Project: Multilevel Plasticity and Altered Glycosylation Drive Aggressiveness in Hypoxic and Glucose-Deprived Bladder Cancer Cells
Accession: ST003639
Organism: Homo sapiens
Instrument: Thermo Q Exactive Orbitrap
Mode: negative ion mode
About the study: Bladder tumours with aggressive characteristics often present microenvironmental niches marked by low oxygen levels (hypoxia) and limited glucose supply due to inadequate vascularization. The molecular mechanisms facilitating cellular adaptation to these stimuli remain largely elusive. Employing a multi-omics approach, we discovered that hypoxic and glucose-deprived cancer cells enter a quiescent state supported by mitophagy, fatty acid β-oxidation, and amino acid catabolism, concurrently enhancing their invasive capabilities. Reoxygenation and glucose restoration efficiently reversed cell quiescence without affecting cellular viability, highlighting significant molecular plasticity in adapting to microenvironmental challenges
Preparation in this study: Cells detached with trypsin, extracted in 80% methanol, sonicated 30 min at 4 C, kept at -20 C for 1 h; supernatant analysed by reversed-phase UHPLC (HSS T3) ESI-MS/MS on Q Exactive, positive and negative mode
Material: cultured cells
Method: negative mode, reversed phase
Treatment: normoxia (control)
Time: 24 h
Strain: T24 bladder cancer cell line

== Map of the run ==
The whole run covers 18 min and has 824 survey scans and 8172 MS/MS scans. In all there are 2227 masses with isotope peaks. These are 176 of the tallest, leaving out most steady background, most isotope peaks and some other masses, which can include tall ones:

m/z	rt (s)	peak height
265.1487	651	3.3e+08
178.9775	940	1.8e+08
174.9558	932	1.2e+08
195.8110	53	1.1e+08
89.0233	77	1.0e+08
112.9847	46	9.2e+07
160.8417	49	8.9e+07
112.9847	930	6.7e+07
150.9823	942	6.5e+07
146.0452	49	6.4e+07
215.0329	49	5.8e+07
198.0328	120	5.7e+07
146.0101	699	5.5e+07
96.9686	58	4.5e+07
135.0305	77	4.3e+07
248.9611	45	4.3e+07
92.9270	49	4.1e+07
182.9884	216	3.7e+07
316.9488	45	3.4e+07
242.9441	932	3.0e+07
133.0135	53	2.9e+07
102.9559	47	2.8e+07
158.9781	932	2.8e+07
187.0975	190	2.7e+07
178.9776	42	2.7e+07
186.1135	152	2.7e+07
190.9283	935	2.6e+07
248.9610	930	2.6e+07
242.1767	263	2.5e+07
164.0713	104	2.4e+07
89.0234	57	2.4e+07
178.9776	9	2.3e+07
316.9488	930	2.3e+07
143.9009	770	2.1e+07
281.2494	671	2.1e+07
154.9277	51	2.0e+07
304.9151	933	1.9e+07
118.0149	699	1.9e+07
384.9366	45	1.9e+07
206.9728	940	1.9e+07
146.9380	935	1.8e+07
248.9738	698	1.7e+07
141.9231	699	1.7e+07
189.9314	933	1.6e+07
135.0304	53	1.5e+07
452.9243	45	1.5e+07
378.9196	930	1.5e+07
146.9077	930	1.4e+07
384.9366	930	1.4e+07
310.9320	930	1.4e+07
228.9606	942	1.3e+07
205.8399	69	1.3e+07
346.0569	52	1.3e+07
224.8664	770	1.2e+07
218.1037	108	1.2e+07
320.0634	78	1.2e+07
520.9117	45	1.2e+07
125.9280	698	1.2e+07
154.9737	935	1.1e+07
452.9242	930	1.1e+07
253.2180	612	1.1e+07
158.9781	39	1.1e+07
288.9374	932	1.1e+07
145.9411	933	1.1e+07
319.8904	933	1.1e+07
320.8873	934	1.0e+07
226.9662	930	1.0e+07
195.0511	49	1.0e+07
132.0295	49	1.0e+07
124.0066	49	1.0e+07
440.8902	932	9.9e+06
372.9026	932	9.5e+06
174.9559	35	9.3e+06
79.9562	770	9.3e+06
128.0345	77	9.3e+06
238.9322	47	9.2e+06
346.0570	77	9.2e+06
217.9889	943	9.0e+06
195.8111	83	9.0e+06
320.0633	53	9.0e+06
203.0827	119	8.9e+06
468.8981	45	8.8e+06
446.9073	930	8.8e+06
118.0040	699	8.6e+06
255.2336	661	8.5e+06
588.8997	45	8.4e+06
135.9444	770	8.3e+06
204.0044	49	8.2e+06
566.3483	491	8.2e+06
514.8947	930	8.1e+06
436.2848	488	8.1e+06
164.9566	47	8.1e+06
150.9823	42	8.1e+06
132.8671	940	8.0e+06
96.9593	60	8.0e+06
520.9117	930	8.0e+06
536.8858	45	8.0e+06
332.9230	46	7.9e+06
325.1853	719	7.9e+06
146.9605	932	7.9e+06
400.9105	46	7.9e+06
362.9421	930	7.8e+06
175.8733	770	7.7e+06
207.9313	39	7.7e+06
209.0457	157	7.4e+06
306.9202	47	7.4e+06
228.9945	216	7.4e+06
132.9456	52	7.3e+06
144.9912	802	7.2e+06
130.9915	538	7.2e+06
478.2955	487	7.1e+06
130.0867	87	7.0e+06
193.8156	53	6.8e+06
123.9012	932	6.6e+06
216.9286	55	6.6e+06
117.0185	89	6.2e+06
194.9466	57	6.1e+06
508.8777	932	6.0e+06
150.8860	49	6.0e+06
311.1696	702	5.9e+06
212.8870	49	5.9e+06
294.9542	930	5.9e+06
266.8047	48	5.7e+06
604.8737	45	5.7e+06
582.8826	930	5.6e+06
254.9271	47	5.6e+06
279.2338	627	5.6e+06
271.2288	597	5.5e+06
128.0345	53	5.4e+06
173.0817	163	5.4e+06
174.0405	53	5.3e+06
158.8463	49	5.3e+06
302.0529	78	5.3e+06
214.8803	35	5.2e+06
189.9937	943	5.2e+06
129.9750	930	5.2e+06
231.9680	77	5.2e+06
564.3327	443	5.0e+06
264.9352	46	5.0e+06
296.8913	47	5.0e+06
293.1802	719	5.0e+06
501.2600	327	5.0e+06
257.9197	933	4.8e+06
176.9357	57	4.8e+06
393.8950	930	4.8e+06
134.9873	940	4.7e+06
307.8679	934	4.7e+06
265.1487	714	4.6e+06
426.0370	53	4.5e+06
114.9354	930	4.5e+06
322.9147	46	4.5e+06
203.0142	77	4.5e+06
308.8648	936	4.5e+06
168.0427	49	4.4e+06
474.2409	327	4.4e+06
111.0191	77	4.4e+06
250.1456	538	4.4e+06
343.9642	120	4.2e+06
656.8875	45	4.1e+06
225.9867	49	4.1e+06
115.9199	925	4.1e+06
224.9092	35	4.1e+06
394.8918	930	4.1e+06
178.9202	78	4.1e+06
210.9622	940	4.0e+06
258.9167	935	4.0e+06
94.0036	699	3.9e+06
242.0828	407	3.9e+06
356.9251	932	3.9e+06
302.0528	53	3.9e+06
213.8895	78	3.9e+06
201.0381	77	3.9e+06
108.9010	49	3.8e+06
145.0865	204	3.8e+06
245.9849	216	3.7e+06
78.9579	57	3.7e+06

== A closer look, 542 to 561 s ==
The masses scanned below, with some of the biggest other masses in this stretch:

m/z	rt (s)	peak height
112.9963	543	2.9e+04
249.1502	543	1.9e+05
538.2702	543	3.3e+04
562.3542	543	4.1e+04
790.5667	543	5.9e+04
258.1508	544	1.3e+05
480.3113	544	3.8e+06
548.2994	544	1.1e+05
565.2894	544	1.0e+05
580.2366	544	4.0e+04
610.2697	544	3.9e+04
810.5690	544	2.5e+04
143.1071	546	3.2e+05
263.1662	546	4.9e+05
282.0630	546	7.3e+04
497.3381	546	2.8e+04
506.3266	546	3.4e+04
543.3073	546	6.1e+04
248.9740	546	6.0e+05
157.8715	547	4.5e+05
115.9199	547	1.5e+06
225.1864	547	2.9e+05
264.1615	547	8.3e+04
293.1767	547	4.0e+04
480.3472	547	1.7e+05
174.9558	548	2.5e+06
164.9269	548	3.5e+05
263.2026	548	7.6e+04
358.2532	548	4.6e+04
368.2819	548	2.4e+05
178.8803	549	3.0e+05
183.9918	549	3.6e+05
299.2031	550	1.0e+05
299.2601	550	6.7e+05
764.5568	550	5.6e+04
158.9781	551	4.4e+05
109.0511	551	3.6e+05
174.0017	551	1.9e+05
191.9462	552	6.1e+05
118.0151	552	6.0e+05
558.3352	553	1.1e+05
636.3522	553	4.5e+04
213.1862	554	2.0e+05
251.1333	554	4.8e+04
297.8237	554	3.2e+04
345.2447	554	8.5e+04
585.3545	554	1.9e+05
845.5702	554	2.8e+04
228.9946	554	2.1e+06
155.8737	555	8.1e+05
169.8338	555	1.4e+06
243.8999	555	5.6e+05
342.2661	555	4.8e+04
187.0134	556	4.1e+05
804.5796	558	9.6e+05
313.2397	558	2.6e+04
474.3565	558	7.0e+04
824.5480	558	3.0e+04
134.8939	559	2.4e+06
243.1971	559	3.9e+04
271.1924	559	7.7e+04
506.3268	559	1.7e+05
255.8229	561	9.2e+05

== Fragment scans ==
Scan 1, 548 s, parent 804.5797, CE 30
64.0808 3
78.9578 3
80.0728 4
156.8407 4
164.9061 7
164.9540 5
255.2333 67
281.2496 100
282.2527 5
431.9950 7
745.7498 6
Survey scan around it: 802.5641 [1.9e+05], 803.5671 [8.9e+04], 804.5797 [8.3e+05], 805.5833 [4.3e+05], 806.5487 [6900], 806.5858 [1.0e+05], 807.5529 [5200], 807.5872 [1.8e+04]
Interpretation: Ion formula C43H83NO10P-; adduct and structure open. This scan alone may not settle the call.

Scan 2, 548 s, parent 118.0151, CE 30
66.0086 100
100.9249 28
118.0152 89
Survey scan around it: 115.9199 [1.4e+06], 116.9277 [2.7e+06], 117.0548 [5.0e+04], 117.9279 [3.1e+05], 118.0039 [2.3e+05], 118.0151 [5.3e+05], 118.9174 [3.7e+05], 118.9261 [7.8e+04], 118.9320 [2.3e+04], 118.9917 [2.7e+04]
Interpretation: Ion formula C3H4NO4-; adduct and structure open. This scan alone may not settle the call. The spectrum may be mixed.

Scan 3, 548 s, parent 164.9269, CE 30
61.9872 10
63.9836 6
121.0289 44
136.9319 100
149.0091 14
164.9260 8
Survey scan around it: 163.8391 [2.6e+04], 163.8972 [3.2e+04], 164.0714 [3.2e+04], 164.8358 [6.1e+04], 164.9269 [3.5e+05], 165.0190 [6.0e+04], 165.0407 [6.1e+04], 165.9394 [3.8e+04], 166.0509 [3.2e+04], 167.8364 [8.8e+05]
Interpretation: Reads as inorganic or metal-containing ion. Estimated probability 0.80.

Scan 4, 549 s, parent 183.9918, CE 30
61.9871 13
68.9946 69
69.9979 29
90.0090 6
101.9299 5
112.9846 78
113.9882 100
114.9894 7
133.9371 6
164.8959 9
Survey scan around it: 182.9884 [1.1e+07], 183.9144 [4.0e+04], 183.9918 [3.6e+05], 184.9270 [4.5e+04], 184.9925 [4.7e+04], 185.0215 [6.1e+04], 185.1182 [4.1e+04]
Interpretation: Ion formula C3HF6O2-; adduct and structure open. The selected precursor is its M+1 isotope peak. Estimated probability 0.90.

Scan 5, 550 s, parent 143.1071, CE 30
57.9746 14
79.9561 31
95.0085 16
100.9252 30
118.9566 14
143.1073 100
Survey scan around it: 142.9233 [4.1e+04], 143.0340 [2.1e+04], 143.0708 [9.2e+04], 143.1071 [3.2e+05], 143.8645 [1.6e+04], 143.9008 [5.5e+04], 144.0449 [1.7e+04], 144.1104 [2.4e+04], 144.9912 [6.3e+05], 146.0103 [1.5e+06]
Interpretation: Reads as inorganic or metal-containing ion. This scan alone may not settle the call. Estimated probability 0.78.

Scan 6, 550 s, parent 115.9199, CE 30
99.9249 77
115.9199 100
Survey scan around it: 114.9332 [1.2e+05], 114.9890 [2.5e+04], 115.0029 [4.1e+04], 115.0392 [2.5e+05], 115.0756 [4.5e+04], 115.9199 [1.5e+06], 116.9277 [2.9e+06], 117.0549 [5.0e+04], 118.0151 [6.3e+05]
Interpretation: Reads as inorganic or metal-containing ion. This scan alone may not settle the call. Estimated probability 0.78.

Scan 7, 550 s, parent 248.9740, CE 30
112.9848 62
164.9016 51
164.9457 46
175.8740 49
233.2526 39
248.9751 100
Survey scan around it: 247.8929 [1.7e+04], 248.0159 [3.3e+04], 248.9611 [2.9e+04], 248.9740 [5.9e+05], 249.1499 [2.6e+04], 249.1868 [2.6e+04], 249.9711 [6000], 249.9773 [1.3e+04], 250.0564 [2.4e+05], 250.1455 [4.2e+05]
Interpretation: Reads as inorganic or metal-containing ion. Estimated probability 0.65.

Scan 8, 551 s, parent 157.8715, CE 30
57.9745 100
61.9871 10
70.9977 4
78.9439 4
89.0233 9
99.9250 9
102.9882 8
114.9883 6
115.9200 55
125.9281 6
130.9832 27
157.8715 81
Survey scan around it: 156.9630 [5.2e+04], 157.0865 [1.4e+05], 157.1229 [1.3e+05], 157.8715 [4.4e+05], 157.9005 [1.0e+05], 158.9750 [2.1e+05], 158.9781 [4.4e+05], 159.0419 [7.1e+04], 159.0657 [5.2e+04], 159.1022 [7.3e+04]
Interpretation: Reads as inorganic or metal-containing ion. Estimated probability 0.80. The spectrum may be mixed.

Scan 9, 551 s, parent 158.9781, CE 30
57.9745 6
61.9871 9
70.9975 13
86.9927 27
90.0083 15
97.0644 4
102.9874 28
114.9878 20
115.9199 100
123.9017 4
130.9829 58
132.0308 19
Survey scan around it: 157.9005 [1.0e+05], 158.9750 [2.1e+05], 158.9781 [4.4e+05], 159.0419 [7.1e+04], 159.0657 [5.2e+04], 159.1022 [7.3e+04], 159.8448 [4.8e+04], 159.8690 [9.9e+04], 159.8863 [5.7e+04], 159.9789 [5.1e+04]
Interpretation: Reads as inorganic or metal-containing ion. Estimated probability 0.80. The spectrum may be mixed.

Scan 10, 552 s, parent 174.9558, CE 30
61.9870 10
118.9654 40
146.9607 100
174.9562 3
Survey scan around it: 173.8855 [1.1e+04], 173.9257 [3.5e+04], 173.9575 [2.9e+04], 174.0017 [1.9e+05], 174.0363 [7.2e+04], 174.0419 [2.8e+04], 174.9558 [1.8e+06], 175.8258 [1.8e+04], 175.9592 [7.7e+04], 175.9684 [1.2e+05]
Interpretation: Reads as inorganic or metal-containing ion. Estimated probability 0.80.

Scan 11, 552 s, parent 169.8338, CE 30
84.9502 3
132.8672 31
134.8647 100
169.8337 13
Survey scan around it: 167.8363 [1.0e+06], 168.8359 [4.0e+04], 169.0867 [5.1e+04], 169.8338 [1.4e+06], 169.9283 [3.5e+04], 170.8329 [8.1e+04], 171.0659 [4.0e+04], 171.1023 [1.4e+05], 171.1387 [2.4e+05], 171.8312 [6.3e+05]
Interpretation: Reads as inorganic or metal-containing ion. Estimated probability 0.80.

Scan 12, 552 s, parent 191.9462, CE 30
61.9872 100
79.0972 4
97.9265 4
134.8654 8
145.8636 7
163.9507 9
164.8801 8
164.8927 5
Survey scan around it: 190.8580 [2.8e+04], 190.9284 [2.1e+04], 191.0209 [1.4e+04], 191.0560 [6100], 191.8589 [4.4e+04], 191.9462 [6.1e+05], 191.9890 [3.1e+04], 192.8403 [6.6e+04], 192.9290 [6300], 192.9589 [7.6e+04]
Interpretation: Reads as inorganic or metal-containing ion. Estimated probability 0.80.

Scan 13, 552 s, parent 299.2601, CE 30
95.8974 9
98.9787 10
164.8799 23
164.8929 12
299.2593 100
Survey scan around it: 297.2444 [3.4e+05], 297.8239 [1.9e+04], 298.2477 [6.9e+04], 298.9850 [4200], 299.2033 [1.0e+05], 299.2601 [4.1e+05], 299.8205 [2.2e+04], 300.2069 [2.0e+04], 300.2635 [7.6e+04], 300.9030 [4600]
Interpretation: Ion formula C18H35O3-; adduct and structure open.

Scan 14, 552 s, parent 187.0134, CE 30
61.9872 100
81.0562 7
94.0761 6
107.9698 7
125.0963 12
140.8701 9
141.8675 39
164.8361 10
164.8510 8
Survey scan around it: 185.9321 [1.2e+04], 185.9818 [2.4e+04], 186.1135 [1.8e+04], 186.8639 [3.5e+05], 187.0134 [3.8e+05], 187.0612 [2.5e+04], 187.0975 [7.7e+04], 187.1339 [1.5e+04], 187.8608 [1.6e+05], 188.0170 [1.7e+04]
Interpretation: Reads as inorganic or metal-containing ion. Estimated probability 0.80. The spectrum may be mixed.

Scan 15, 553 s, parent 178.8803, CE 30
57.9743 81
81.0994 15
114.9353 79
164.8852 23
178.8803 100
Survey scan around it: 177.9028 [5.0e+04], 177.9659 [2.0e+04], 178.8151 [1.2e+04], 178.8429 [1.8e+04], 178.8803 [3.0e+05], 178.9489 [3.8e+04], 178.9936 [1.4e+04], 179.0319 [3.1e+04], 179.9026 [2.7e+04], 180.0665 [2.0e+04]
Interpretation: Reads as inorganic or metal-containing ion. This scan alone may not settle the call. Estimated probability 0.78.

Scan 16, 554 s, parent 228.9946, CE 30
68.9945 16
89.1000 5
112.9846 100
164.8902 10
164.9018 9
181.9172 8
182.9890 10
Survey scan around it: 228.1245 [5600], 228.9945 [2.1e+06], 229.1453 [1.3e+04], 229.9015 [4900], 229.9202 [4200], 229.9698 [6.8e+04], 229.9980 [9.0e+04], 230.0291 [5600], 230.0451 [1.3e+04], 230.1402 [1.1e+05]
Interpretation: Ion formula C4H3F6O4-; adduct and structure open. This scan alone may not settle the call. Estimated probability 0.93.
Peaks:
  112.9846 C2F3O2- loss of C2H3F3O2
  68.9945 CF3- loss of C3H3F3O4

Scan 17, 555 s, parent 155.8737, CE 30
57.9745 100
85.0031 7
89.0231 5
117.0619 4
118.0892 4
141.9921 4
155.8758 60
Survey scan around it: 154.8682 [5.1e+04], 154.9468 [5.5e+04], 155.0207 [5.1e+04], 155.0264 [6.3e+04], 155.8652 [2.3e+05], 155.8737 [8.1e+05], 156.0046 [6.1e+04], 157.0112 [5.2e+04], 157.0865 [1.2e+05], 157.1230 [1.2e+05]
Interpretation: Reads as inorganic or metal-containing ion. Estimated probability 0.80.

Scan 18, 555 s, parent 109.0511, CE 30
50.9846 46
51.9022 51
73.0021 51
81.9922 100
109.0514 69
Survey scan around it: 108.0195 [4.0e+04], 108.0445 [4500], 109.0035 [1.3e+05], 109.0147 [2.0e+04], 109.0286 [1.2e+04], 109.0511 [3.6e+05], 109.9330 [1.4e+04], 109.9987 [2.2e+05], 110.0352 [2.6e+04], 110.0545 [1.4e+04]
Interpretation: Tentative composition C3H9O4-. Much of the strong signal is not assigned to this ion.

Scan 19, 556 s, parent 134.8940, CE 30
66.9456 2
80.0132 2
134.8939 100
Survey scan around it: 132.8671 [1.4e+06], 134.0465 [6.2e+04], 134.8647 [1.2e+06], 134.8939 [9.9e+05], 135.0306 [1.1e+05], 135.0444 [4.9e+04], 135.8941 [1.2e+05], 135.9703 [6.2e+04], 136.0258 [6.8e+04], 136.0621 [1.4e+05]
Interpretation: Reads as inorganic or metal-containing ion. This scan alone may not settle the call. Estimated probability 0.77. The spectrum may be mixed.

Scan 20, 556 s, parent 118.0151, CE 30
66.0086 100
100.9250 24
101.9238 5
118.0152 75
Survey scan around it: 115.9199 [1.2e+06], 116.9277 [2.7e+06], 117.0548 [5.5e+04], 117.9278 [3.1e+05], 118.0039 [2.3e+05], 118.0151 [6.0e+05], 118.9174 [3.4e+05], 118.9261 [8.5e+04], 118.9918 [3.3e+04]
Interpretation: Tentative composition C3H4NO4-. This scan alone may not settle the call. The spectrum may be mixed.

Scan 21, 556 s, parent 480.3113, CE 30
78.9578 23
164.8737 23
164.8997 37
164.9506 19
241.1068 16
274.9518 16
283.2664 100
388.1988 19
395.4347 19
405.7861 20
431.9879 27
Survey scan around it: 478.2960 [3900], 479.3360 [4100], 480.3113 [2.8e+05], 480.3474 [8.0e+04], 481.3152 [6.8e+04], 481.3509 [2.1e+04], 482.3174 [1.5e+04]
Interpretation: Tentative composition C23H47NO7P-. Much of the strong signal is not assigned to this ion.

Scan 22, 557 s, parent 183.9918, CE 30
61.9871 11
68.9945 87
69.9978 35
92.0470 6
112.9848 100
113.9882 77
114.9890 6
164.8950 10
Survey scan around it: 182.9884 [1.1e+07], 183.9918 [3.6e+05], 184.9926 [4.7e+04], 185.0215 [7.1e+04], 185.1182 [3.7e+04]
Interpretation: Ion formula C3HF6O2-; adduct and structure open. The selected precursor is its M+1 isotope peak. Estimated probability 0.91.

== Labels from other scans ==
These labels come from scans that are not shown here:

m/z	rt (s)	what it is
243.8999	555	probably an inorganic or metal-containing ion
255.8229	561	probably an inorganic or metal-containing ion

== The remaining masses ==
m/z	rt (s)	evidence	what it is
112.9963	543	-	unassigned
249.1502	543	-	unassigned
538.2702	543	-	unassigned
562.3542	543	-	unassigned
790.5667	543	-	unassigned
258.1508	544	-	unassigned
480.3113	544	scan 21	tentatively C23H47NO7P- (the spectrum may be mixed), which with 543.3073 and 548.2994 fits [M-H]- of C23H48NO7P
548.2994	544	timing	probably [M-H+HCOONa]- of the molecule that gives 480.3113 (tentatively C23H48NO7P)
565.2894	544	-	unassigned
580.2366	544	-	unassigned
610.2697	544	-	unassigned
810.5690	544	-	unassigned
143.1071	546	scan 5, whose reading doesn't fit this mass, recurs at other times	unassigned (perhaps background, or a peak's tail)
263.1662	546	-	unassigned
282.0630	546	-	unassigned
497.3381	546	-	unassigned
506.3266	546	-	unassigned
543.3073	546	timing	probably [M+NO3]- of the molecule that gives 480.3113 (tentatively C23H48NO7P)
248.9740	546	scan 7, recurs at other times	probably an inorganic or metal-containing ion (perhaps background, or a peak's tail)
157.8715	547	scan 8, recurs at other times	probably an inorganic or metal-containing ion (perhaps background, or a peak's tail)
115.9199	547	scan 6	probably an inorganic or metal-containing ion
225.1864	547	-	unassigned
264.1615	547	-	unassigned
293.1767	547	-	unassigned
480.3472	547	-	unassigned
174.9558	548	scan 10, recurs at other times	probably an inorganic or metal-containing ion (perhaps background, or a peak's tail)
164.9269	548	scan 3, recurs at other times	probably an inorganic or metal-containing ion (perhaps background, or a peak's tail)
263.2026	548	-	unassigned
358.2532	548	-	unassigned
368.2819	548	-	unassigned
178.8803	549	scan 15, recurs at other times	probably an inorganic or metal-containing ion (perhaps background, or a peak's tail)
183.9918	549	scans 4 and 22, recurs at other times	perhaps an isotope peak of C3HF6O2- (perhaps background, or a peak's tail)
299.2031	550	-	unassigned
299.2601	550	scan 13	probably C18H35O3-
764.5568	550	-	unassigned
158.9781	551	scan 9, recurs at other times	probably an inorganic or metal-containing ion (perhaps background, or a peak's tail)
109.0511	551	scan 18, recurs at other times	tentatively C3H9O4- (the spectrum may be mixed) (perhaps background, or a peak's tail)
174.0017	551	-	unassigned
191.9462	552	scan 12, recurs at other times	probably an inorganic or metal-containing ion (perhaps background, or a peak's tail)
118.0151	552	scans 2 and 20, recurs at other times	probably C3H4NO4- (the spectrum may be mixed) (perhaps background, or a peak's tail)
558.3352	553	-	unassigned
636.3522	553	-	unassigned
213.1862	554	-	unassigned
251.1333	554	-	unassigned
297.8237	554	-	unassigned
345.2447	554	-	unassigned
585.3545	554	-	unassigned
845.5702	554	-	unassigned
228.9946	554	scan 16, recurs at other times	probably C4H3F6O4- (perhaps background, or a peak's tail)
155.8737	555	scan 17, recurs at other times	probably an inorganic or metal-containing ion (perhaps background, or a peak's tail)
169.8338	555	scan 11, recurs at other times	probably an inorganic or metal-containing ion (perhaps background, or a peak's tail)
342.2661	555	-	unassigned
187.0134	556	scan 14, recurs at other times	probably an inorganic or metal-containing ion (perhaps background, or a peak's tail)
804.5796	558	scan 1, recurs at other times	probably C43H83NO10P- (perhaps background, or a peak's tail)
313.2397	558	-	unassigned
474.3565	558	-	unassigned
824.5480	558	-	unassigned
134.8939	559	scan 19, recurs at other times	probably an inorganic or metal-containing ion (perhaps background, or a peak's tail)
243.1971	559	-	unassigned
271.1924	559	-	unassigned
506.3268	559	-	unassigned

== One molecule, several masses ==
- At 544 s, 3 masses probably come from one molecule, C23H48NO7P: 480.3113 [M-H]-, 543.3073 [M+NO3]- and 548.2994 [M-H+HCOONa]-.